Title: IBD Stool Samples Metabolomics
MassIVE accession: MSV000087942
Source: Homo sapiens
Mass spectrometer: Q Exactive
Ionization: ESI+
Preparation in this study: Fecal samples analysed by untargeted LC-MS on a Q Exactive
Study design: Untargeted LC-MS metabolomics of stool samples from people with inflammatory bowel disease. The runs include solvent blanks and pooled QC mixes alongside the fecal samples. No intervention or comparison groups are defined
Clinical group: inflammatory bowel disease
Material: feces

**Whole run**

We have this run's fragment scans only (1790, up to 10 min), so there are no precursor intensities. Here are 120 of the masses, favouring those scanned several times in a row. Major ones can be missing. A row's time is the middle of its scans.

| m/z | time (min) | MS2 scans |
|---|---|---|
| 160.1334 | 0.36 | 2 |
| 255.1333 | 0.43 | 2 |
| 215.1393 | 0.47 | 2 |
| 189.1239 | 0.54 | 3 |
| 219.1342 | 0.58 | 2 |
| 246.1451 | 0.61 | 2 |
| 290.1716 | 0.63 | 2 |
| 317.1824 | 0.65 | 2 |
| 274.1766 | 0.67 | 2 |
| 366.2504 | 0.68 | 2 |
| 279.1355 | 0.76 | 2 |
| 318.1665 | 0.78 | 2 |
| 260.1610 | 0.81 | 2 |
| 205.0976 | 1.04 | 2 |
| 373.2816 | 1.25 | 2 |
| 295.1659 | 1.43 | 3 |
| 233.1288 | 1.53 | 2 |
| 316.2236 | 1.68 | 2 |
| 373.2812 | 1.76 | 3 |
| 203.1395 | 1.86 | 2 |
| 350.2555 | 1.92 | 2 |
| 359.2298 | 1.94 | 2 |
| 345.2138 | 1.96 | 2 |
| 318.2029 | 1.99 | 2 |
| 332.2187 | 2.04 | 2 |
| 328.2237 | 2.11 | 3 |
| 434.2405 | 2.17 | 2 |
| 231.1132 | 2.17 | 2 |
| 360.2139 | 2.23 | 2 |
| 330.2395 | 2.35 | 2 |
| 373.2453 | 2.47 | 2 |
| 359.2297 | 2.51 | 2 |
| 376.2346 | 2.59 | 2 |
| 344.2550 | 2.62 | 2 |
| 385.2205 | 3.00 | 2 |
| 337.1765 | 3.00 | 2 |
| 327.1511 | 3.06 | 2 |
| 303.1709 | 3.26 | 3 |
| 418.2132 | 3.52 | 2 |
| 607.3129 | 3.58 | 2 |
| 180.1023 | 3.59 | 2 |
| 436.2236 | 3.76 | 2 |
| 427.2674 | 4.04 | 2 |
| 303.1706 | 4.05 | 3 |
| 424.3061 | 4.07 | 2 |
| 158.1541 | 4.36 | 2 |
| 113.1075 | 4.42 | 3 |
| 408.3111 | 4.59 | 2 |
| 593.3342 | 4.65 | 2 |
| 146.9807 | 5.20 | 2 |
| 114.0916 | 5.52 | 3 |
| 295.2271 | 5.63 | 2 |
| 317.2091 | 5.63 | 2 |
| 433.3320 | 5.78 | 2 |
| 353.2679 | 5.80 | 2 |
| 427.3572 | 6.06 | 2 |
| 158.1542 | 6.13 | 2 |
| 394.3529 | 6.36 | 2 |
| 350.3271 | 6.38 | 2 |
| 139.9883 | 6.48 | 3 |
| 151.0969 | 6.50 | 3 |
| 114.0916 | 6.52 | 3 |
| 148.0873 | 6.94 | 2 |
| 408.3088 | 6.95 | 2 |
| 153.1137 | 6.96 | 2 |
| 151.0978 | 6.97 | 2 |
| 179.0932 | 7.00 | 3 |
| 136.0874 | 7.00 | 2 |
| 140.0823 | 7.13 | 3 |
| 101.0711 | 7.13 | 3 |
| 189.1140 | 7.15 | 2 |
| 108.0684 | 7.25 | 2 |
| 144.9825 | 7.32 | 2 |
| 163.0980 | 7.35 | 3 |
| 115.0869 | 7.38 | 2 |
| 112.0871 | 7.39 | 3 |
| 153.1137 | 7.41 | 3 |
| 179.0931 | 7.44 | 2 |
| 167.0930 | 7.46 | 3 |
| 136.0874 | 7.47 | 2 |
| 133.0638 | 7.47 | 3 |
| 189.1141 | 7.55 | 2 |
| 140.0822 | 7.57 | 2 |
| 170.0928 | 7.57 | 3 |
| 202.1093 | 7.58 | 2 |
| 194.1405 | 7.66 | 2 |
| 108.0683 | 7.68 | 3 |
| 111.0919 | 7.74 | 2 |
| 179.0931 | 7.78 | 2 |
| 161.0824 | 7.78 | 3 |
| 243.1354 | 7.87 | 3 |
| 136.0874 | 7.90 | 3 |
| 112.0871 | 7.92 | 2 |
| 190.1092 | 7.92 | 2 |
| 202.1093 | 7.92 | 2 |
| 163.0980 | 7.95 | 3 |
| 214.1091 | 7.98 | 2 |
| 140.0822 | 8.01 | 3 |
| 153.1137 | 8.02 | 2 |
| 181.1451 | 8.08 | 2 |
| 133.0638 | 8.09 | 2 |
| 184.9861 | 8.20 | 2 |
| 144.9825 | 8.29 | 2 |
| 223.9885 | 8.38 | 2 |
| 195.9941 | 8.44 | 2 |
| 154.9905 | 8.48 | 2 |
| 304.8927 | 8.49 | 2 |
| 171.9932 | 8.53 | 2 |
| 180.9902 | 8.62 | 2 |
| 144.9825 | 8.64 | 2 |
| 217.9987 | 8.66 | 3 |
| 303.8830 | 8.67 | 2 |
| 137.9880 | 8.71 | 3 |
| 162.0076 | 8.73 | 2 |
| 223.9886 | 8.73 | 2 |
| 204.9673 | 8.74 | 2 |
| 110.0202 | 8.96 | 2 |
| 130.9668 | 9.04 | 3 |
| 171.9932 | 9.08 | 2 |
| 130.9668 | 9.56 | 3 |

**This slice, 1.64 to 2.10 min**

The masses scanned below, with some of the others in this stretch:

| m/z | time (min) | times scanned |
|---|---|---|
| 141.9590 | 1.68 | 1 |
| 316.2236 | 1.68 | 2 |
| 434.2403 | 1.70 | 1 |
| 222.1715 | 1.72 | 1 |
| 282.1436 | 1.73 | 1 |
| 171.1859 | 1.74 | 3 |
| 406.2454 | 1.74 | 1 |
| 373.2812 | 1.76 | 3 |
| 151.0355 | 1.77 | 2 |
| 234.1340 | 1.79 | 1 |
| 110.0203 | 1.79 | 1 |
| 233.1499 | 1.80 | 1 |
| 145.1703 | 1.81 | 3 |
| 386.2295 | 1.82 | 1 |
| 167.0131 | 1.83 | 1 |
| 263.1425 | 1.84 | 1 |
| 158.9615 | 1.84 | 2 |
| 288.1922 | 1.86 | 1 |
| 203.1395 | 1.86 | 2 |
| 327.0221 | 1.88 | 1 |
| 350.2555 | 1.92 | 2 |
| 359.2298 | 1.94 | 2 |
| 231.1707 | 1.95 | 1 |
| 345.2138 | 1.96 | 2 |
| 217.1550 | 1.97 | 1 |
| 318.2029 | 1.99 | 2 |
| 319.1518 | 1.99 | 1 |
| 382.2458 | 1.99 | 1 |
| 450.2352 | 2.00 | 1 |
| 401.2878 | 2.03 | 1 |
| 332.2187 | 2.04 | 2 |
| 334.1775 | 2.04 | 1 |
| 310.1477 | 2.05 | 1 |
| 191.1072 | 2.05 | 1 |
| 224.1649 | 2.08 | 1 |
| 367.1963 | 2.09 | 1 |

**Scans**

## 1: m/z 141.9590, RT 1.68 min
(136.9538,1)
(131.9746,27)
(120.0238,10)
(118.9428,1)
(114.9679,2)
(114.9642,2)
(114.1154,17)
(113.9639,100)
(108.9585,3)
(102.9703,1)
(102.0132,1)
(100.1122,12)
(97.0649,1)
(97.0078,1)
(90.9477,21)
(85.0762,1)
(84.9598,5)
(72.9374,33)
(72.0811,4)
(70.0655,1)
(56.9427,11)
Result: Reads as inorganic or metal-containing ion.

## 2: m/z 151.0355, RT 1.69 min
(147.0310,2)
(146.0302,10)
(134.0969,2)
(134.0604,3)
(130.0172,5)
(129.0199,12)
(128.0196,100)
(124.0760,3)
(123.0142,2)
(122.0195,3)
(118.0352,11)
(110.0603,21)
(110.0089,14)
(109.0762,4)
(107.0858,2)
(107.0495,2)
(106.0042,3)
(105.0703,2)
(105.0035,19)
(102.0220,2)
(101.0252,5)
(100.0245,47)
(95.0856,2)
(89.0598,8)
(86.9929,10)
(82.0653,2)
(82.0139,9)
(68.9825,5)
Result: Likely magnesium adduct ion: MgC5H7N2O2+.

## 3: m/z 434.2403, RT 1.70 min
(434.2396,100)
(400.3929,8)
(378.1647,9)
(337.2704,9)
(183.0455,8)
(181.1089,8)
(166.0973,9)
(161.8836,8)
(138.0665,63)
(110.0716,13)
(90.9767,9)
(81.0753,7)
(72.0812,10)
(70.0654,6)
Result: Ion C21H32N5O5+, likely [M+H]+ of C21H31N5O5; structure open.
Chance of each structure for C21H31N5O5 [M+H]+: O=C1CC2(CCCC2)C(O)C(=O)N1CCC(O)CN1CCN(c2ncc(O)cn2)CC1 (in silico) (0.09); O=C1CC2(CCC(O)C2)C(O)C(=O)N1CCCCN1CCN(c2ncc(O)cn2)CC1 (in silico) (0.06); none of these (0.85)

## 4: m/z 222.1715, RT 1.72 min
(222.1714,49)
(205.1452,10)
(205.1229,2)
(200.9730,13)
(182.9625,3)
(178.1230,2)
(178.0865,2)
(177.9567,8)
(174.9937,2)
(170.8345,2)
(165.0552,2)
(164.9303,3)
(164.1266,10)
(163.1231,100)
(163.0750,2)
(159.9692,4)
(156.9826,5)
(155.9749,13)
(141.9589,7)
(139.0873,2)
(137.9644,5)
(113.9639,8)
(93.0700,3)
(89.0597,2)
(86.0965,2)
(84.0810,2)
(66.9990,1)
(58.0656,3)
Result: Neutral losses: NH3 to 205.1452. Ion C11H20N5+, likely [M+H]+ of C11H19N5; structure open.

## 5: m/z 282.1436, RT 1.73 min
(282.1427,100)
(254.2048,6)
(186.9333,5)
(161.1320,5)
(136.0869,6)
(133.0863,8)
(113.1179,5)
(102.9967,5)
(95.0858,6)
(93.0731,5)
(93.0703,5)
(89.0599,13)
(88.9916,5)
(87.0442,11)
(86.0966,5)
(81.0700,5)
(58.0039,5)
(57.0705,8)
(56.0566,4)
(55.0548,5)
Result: Ion formula probably C11H21N3NaO4+. This ion alone may not settle the call.

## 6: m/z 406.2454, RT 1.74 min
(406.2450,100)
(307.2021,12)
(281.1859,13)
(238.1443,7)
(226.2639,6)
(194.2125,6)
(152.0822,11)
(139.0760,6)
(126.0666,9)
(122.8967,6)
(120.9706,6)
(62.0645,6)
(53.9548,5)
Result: Ion formula probably C20H32N5O4+.

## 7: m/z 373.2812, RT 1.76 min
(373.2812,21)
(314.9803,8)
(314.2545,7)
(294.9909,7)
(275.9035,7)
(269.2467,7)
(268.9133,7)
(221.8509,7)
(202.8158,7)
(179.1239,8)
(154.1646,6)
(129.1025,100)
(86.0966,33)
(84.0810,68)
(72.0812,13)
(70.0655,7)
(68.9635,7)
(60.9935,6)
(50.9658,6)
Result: Ion C18H37N4O4+, likely [M+H]+ of C18H36N4O4; structure open. Likely class: Polypeptides.

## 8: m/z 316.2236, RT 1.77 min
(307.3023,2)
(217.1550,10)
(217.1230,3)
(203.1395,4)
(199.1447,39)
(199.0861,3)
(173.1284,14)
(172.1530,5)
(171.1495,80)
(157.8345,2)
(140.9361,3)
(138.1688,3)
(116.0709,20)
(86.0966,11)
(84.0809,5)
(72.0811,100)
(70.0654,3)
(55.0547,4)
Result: Assigned product ions: 199.1447 C10H19N2O2+, 171.1495 C9H19N2O+, 116.0709 C5H10NO2+, 72.0811 C4H10N+. [M+H]+ of C15H29N3O4; probably CC(C)C(N)C(=O)NC(C(=O)NC(C(=O)O)C(C)C)C(C)C or a near isomer. Likely class: Polypeptides.

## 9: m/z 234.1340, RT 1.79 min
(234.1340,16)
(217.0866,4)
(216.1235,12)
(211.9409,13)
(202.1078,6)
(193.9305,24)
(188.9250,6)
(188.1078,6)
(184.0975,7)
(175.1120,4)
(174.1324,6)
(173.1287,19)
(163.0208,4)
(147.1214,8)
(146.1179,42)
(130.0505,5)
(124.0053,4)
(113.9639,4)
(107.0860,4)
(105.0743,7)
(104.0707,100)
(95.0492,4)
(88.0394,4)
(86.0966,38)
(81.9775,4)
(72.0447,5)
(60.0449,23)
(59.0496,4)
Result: Neutral losses: H2O to 216.1235. Ion C10H20NO5+, likely [M+H]+ of C10H19NO5; structure open. Likely class: Carboxylic acids and derivatives. This scan alone may not settle the call.
Chance of each structure for C10H19NO5 [M+H]+: Methyl pantothenate, COC(=O)CCNC(=O)C(O)C(C)(C)CO (0.21); Hopantenic acid, CC(C)(CO)C(O)C(=O)NCCCC(=O)O (0.03); none of these (0.76)

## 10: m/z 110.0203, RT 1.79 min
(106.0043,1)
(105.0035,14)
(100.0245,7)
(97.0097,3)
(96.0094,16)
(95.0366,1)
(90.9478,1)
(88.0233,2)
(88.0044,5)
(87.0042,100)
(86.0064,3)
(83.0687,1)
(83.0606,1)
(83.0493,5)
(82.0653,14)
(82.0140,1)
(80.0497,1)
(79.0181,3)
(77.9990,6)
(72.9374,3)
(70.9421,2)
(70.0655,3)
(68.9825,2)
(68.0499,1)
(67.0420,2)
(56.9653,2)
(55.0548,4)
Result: Reads as inorganic or metal-containing ion.

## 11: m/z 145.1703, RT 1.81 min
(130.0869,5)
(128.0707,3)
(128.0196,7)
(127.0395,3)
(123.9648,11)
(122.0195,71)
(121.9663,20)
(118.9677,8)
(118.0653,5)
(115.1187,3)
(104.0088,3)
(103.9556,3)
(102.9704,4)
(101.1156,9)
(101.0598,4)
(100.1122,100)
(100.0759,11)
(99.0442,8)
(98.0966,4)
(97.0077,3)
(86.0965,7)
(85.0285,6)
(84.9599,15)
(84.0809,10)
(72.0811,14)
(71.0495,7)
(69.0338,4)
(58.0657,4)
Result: Neutral losses: C2H7N to 100.1122. Assigned ions: 100.1122 C6H14N+, 86.0965 C5H12N+, 72.0811 C4H10N+. Ion C8H21N2+, likely [M+H]+ of C8H20N2; structure open. Some main peaks are unassigned, so the spectrum may be mixed.

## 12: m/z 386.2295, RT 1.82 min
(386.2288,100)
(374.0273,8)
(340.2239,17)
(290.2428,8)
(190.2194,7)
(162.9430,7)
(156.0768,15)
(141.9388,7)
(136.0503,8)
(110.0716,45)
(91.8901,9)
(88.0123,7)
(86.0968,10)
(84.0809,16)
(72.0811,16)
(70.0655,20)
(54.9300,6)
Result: Neutral losses: CH2O2 to 340.2239. Ion formula probably C18H32N3O6+.

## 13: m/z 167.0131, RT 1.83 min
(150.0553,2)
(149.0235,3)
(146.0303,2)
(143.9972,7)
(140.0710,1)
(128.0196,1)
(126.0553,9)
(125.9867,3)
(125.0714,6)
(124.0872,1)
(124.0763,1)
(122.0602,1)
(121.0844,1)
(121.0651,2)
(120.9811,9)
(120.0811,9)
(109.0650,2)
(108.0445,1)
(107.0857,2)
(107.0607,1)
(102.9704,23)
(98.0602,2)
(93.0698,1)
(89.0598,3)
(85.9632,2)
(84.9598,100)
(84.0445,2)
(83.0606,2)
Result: Likely calcium adduct ion: CaC5H7N2O2+.

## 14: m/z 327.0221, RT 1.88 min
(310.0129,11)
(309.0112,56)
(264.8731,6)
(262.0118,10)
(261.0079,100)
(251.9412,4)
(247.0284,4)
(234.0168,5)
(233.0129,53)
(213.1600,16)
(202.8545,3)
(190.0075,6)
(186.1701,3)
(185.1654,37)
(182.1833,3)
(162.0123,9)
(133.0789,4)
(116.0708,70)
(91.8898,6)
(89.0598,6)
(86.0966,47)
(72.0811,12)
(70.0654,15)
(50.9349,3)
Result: Neutral losses: H2O to 309.0112. Fragment formulas: 309.0112 C11H9N4O3S2+, 233.0129 C9H5N4O2S+, 162.0123 C7H4N3S+. [M+H]+ of C11H10N4O4S2, probably Hirudonucleodisulfide b, CSc1c(C(O)CO)sc2nc3[nH]c(=O)[nH]c(=O)c3nc12.

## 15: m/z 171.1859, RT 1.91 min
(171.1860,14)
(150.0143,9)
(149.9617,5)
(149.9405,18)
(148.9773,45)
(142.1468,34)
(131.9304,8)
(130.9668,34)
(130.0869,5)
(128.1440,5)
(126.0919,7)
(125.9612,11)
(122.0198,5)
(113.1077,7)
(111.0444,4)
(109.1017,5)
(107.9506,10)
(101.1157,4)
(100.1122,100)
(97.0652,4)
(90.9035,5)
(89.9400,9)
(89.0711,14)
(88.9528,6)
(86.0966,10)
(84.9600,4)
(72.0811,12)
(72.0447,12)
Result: Ion C10H23N2+, likely [M+H]+ of C10H22N2; structure open. This scan alone may not settle the call.
Chance of each structure for C10H22N2 [M+H]+: N,N,N',N'-tetraethylethene-1,2-diamine, CCN(C=CN(CC)CC)CC (0.16); none of these (0.84)

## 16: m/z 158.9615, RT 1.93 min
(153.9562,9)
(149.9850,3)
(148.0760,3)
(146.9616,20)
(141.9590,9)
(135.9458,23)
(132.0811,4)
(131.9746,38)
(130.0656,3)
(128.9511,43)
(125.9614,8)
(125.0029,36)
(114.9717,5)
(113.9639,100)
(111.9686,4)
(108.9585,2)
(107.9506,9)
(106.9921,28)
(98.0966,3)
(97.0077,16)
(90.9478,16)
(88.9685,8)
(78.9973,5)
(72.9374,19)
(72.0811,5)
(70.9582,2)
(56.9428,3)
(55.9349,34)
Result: Reads as salt cluster ion.

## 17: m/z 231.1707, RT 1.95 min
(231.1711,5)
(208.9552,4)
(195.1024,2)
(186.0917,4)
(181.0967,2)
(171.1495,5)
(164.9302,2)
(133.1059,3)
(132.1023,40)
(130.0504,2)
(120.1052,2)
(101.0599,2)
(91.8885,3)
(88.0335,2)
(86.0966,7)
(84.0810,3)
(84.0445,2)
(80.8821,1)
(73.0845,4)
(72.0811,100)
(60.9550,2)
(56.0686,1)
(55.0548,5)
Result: Ion C11H23N2O3+, likely [M+H]+ of C11H22N2O3; structure open. Likely class: Carboxylic acids and derivatives.
Chance of each structure for C11H22N2O3 [M+H]+: Valylleucine, CC(C)CC(NC(=O)C(N)C(C)C)C(=O)O (0.08); ValylIsoleucine, CCC(C)C(NC(=O)C(N)C(C)C)C(=O)O (0.05); none of these (0.87)

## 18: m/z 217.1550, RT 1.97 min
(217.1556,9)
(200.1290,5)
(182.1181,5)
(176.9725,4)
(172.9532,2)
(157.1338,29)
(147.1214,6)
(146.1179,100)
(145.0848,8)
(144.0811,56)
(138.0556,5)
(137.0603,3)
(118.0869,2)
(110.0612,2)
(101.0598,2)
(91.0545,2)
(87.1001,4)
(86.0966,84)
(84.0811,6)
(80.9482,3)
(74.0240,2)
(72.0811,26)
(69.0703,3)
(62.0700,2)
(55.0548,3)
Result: Ion C10H21N2O3+, likely [M+H]+ of C10H20N2O3; structure open. Likely class: Carboxylic acids and derivatives.
Chance of each structure for C10H20N2O3 [M+H]+: COC(=O)C(CC(C)C)NC(=O)C(C)N (in silico) (0.07); CCC(C)C(NC(=O)C(C)N)C(=O)OC (in silico) (0.03); none of these (0.90)

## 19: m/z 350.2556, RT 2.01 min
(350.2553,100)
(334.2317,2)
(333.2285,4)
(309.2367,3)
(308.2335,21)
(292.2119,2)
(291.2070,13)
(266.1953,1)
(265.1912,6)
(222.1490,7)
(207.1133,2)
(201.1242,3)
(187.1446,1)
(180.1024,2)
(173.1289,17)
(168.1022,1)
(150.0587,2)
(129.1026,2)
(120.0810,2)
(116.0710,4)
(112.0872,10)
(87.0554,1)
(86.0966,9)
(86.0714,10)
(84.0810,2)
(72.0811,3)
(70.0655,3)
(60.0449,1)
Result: Assigned product ions: 308.2335 C17H30N3O2+, 291.2070 C17H27N2O2+, 173.1289 C8H17N2O2+, 112.0872 C5H10N3+, 86.0966 C5H12N+, 86.0714 C3H8N3+. Ion C18H32N5O2+, likely [M+H]+ of C18H31N5O2; structure open.
Chance of each structure for C18H31N5O2 [M+H]+: N=C(N)N1CCN(CCCCN2C(=O)CC3(CCCC3)CC2=O)CC1 (in silico) (0.19); none of these (0.81)

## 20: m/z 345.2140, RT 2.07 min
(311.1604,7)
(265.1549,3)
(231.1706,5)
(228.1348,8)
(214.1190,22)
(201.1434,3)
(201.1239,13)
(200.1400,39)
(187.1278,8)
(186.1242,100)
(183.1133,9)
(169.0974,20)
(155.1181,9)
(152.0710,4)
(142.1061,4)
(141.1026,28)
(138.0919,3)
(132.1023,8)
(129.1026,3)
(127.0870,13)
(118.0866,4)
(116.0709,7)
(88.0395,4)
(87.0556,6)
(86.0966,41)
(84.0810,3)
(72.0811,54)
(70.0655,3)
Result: Peaks explained: 186.1242 C8H16N3O2+, 72.0811 C4H10N+. Ion C15H29N4O5+, likely [M+H]+ of C15H28N4O5; structure open.

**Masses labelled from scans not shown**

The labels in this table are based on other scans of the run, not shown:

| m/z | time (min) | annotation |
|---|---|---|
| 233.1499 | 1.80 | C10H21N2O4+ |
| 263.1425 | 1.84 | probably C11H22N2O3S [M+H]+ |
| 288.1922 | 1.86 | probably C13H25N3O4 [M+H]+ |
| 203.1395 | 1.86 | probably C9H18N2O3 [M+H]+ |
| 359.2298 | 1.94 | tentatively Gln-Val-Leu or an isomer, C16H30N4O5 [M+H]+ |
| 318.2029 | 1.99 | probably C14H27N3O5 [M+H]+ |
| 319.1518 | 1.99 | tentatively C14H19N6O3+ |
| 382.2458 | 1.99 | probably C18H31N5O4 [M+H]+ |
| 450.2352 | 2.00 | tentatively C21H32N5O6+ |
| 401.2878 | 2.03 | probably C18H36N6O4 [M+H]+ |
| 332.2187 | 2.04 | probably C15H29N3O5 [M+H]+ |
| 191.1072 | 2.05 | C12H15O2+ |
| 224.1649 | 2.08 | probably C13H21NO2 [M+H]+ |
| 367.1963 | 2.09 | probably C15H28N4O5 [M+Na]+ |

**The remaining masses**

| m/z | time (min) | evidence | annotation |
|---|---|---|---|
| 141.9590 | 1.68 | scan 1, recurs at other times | probably an inorganic or metal-containing ion (perhaps background, or a peak's tail) |
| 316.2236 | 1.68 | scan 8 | likely CC(C)C(N)C(=O)NC(C(=O)NC(C(=O)O)C(C)C)C(C)C or an isomer, C15H29N3O4 [M+H]+ |
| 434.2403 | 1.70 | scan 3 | probably C21H31N5O5 [M+H]+ |
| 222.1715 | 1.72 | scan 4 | probably C11H19N5 [M+H]+ |
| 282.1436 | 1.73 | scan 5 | tentatively C11H21N3NaO4+ |
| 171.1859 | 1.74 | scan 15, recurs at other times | probably C10H22N2 [M+H]+ (perhaps background, or a peak's tail) |
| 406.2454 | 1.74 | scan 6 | tentatively C20H32N5O4+ |
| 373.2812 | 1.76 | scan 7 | probably C18H36N4O4 [M+H]+ |
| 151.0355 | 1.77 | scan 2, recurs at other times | probably a magnesium adduct ion (perhaps background, or a peak's tail) |
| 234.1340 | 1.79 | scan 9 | probably C10H19NO5 [M+H]+ |
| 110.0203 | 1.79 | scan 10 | probably an inorganic or metal-containing ion |
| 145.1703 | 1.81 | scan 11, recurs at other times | probably C8H20N2 [M+H]+ (the spectrum may be mixed) (perhaps background, or a peak's tail) |
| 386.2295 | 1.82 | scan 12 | tentatively C18H32N3O6+ |
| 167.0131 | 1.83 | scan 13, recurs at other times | probably a calcium adduct ion (perhaps background, or a peak's tail) |
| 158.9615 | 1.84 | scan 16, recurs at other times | probably a salt cluster ion (perhaps background, or a peak's tail) |
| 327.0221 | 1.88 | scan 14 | likely Hirudonucleodisulfide b, C11H10N4O4S2 [M+H]+ |
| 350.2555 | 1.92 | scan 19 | probably C18H31N5O2 [M+H]+ |
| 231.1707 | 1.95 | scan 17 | probably C11H22N2O3 [M+H]+ |
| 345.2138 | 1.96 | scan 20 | probably C15H28N4O5 [M+H]+ |
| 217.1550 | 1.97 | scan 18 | probably C10H20N2O3 [M+H]+ |
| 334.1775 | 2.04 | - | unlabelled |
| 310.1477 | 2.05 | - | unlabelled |